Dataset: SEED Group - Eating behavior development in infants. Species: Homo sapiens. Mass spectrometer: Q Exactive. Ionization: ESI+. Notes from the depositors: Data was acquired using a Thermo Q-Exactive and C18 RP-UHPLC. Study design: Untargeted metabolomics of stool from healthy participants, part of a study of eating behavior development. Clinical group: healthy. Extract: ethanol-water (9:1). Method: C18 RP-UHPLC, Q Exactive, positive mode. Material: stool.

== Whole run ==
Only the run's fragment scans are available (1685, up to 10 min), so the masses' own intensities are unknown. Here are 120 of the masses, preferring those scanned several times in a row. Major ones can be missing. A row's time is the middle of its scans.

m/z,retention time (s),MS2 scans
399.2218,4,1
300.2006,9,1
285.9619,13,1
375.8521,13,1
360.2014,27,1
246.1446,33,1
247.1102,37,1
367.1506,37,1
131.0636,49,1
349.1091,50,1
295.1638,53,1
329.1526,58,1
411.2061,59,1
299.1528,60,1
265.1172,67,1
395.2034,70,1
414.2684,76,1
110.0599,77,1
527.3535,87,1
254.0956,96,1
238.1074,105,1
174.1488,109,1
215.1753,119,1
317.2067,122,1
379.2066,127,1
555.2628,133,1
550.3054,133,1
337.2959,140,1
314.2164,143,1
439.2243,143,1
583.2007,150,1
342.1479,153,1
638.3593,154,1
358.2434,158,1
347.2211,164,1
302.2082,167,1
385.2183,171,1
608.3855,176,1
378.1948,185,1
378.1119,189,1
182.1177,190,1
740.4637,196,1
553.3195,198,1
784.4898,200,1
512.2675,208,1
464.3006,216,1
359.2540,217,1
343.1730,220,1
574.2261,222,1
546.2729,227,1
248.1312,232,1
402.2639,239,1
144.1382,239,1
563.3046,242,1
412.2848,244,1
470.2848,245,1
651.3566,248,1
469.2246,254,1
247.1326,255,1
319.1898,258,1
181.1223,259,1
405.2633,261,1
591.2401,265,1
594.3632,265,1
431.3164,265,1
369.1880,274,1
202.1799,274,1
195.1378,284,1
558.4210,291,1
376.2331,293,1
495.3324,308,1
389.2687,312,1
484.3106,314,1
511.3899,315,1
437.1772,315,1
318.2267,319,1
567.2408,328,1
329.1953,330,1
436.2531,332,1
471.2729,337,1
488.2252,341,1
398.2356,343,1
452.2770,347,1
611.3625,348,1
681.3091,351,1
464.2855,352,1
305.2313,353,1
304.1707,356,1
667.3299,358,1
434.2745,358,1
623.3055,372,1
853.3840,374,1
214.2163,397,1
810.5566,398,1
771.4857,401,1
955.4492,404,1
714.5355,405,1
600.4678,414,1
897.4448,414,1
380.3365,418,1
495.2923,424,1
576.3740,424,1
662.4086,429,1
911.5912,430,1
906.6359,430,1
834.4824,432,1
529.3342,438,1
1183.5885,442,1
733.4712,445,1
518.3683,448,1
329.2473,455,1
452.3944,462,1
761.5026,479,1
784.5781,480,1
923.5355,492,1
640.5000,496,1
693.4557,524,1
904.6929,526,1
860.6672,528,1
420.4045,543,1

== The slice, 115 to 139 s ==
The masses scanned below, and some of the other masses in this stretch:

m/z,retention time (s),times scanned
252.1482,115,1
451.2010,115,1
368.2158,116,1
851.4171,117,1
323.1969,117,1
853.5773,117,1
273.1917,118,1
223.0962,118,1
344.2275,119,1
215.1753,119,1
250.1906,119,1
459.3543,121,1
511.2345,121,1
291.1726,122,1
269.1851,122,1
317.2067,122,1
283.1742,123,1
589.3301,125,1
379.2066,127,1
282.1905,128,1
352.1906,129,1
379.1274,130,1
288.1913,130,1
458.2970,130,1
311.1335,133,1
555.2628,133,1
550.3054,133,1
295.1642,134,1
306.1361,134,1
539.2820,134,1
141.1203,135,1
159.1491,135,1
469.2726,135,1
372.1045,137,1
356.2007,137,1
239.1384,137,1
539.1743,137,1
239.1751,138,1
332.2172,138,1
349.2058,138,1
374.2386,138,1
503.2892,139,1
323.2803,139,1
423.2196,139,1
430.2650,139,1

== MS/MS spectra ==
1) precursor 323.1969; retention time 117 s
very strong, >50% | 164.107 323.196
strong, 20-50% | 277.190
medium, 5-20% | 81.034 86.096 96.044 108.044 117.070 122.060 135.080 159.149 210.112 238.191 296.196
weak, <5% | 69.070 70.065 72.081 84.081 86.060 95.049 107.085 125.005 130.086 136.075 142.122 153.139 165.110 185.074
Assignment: The ion is C17H27N2O4+.

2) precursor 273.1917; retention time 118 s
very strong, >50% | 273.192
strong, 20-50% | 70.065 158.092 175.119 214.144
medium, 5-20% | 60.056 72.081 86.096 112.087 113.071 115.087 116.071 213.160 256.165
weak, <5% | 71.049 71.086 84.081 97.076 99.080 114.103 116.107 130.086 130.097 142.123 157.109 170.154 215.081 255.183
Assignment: Neutral formula C12H24N4O3 ([M+H]+); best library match Arg-C6:0, SMILES CCCCCC(=O)NC(CCCNC(=N)N)C(=O)O.

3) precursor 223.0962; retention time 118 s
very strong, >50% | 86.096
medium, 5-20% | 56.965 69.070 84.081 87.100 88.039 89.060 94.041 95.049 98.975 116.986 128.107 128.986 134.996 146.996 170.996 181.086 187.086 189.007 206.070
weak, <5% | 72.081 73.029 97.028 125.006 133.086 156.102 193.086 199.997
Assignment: Losses from the precursor: NH3 to 206.070. Small ions: 95.049 C6H7O+, 89.060 C4H9O2+, 86.096 C5H12N+, 84.081 C5H10N+, 69.070 C5H9+.

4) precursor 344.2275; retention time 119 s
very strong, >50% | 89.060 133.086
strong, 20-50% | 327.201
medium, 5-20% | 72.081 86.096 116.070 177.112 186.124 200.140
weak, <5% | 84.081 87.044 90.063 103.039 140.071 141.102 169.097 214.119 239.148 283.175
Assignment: C14H30O8, seen as [M+NH4]+; assigned to heptaethylene glycol, OCCOCCOCCOCCOCCOCCOCCO. Likely class: Organooxygen compounds.
Structure candidates for C14H30O8 [M+NH4]+, most likely first: heptaethylene glycol, OCCOCCOCCOCCOCCOCCOCCO (93%); other (7%)

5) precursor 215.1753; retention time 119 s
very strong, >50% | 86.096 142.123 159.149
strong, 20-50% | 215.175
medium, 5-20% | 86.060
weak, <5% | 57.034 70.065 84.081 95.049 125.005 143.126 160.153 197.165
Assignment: The ion is C11H23N2O2+.

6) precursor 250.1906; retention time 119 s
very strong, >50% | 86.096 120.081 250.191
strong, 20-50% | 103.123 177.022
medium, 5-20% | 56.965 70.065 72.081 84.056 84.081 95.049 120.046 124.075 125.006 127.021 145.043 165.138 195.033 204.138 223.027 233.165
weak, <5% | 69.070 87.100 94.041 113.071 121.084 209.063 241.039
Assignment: C14H24N3O+; most likely C14H23N3O as [M+H]+. No structure assigned. Likely class: Carboxylic acids and derivatives.
Structure candidates for C14H23N3O [M+H]+, most likely first: 2-amino-N-(5-aminopentyl)-3-phenylpropanamide, NCCCCCNC(=O)C(N)Cc1ccccc1 (in silico) (22%); other (78%)

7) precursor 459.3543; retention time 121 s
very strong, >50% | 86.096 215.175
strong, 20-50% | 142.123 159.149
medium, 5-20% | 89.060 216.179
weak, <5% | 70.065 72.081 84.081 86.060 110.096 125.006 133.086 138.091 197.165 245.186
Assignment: Small ions: 159.149 C8H19N2O+, 142.123 C8H16NO+, 89.060 C4H9O2+, 86.096 C5H12N+. Ranked ion formulas (unconfirmed): C23H47N4O5+ 0.29.

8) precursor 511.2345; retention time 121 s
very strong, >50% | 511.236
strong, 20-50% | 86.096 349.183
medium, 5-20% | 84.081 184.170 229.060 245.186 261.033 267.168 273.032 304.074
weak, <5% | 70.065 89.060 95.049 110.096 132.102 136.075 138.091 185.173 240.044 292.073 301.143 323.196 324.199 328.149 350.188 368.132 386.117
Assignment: Losses from the precursor: C6H10O5 to 349.183. Small ions: 138.091 C8H12NO+, 136.075 C8H10NO+, 86.096 C5H12N+, 84.081 C5H10N+, 70.065 C4H8N+.

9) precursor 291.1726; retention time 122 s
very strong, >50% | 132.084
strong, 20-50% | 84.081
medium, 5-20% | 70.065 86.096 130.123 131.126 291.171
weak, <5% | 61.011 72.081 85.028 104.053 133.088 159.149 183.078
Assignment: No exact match. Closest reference: Met-Leu, CSCCC(N)C(=O)NC(CC(C)C)C(=O)O ([M+H]+ 263.1424), shifted by +28.0313 (+C2H4). Ion C13H27N2O3S+, neutral C13H26N2O3S. The link is tentative.

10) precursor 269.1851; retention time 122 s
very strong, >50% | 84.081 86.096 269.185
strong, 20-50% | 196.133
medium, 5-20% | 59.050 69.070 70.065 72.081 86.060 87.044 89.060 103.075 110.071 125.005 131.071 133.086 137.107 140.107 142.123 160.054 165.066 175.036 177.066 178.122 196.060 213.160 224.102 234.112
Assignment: Ion formula probably C14H25N2O3+. This scan alone may not settle the call.

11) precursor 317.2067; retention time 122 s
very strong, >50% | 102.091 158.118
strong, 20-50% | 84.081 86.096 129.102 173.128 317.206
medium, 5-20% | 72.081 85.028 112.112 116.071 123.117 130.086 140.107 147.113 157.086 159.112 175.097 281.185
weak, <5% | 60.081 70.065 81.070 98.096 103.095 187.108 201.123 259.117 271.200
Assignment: C15H29N2O5+; most likely C15H28N2O5 as [M+H]+. No structure assigned. Likely class: Carboxylic acids and derivatives.

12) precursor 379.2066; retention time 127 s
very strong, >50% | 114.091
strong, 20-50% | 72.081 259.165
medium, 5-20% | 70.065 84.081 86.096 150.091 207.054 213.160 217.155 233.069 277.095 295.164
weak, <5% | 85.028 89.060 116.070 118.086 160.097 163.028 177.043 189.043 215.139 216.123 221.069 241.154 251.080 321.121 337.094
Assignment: Assigned product ions: 259.165 C12H23N2O4+, 114.091 C6H12NO+, 86.096 C5H12N+, 72.081 C4H10N+. C16H31N2O8+; most likely C16H30N2O8 as [M+H]+. No structure assigned.

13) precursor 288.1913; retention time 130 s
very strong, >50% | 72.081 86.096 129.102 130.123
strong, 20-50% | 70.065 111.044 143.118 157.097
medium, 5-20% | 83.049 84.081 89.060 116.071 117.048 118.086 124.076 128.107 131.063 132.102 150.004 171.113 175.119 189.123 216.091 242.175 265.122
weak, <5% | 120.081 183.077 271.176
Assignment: Fragments: 143.118 C7H15N2O+, 130.123 C7H16NO+, 129.102 C6H13N2O+, 111.044 C6H7O2+, 86.096 C5H12N+, 72.081 C4H10N+. C13H26N3O4+; most likely C13H25N3O4 as [M+H]+. No structure assigned.
Structure candidates for C13H25N3O4 [M+H]+, most likely first: Gly-Ile-Val, CCC(C)C(NC(=O)CN)C(=O)NC(C(=O)O)C(C)C (7%); Gly-Val-Ile, CCC(C)C(NC(=O)C(NC(=O)CN)C(C)C)C(=O)O (6%); other (87%)

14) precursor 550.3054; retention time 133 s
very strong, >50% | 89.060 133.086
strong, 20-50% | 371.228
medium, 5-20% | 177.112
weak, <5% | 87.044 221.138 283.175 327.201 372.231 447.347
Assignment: Assigned ions: 371.228 C16H35O9+, 89.060 C4H9O2+. C22H48NO14+; most likely C22H44O14 as [M+NH4]+. No structure assigned. Likely class: Organooxygen compounds.
Structure candidates for C22H44O14 [M+NH4]+, most likely first: OCCOCCOCCOCCOCCOCCOCCOCCOC1OC(CO)C(O)C(O)C1O (in silico) (20%); other (80%)

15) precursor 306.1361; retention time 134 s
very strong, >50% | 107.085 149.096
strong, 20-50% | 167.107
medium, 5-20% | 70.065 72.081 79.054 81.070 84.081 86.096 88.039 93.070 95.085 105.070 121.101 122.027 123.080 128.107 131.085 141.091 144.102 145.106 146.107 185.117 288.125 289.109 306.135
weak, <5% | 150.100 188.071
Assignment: C13H24NO5S+; most likely C13H23NO5S as [M+H]+. No structure assigned. Likely class: Carboxylic acids and derivatives.

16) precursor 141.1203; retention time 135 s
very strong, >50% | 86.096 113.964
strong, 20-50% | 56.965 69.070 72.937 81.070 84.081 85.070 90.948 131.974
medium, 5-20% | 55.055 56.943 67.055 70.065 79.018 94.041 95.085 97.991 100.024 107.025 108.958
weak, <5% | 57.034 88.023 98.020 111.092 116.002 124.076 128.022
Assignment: No confident match or formula.

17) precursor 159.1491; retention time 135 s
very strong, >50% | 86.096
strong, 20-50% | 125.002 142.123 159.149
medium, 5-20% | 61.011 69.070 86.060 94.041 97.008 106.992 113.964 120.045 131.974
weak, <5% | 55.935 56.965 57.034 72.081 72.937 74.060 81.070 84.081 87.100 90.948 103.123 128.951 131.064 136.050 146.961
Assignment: C8H19N2O+; most likely C8H18N2O as [M+H]+. No structure assigned.

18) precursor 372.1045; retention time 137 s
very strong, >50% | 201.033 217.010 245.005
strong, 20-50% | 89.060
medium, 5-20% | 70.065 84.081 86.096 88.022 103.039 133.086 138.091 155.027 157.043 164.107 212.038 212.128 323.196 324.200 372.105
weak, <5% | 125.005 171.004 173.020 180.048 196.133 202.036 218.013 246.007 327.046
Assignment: Small ions: 164.107 C10H14NO+, 103.039 C4H7O3+, 89.060 C4H9O2+, 86.096 C5H12N+, 70.065 C4H8N+. Ranked ion formulas (unconfirmed): C15H22N3O4S2+ 0.45; C17H19NNaO7+ 0.13.

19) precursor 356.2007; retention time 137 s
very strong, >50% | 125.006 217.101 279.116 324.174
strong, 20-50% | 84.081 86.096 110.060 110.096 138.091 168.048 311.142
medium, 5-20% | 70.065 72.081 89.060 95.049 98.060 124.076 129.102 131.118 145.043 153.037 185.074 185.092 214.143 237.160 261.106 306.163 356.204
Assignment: Losses from the precursor: CH4O to 324.174. Small ions: 138.091 C8H12NO+, 110.096 C7H12N+, 110.060 C6H8NO+, 86.096 C5H12N+, 84.081 C5H10N+. Ranked ion formulas (unconfirmed): C17H30N3O3S+ 0.11.

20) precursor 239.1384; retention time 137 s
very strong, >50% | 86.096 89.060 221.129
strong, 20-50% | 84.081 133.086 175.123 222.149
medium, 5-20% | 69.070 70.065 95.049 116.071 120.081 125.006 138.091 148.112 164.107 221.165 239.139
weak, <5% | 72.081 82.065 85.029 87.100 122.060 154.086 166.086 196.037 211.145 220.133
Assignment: Fragment formulas: 221.129 C12H17N2O2+, 86.096 C5H12N+. Ion formula probably C12H19N2O3+.

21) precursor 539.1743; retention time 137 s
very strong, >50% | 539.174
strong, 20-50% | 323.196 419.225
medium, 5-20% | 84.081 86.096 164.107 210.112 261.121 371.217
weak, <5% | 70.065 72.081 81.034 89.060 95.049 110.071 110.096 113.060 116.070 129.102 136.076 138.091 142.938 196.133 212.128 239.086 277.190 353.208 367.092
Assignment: Small ions: 164.107 C10H14NO+, 89.060 C4H9O2+, 86.096 C5H12N+, 84.081 C5H10N+, 70.065 C4H8N+.

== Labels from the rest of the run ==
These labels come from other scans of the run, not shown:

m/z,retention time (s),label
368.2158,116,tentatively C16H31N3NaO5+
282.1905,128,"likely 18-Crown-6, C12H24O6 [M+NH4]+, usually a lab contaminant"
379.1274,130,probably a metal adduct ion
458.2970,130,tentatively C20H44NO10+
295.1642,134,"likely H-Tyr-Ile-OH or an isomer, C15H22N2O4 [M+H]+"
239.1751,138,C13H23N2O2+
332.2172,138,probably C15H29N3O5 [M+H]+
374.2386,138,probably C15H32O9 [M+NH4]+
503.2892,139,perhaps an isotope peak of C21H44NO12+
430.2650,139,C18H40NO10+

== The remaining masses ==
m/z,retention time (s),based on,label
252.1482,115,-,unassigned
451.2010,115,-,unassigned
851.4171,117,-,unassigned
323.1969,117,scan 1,C17H27N2O4+
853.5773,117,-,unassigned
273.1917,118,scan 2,"putatively Arg-C6:0, C12H24N4O3 [M+H]+"
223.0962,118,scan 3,unassigned
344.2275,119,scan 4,"heptaethylene glycol, C14H30O8 [M+NH4]+, usually a lab contaminant"
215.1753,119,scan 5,C11H23N2O2+
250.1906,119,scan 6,probably C14H23N3O [M+H]+
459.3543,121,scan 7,unassigned
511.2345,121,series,"likely an ethoxylated polymer, one of a series 44.026 Da apart in neutral mass"
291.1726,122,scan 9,probably C13H26N2O3S [M+H]+
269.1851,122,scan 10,tentatively C14H25N2O3+
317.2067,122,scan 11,probably C15H28N2O5 [M+H]+
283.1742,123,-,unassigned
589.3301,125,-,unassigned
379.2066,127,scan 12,probably C16H30N2O8 [M+H]+
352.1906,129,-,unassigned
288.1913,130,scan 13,probably C13H25N3O4 [M+H]+
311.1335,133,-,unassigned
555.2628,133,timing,probably [M+Na]+ of the molecule that gives 550.3054 (C22H44O14)
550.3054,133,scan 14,probably C22H44O14 [M+NH4]+
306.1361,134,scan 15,probably C13H23NO5S [M+H]+
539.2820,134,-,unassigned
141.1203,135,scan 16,unassigned
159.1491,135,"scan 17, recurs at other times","probably C8H18N2O [M+H]+ (perhaps background, or a peak's tail)"
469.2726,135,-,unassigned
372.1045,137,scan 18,unassigned
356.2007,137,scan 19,unassigned
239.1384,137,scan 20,tentatively C12H19N2O3+
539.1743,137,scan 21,unassigned
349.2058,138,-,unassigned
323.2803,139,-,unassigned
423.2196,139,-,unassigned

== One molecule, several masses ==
- At 133 s, 2 masses probably come from one molecule, C22H44O14: 550.3054 [M+NH4]+ and 555.2628 [M+Na]+.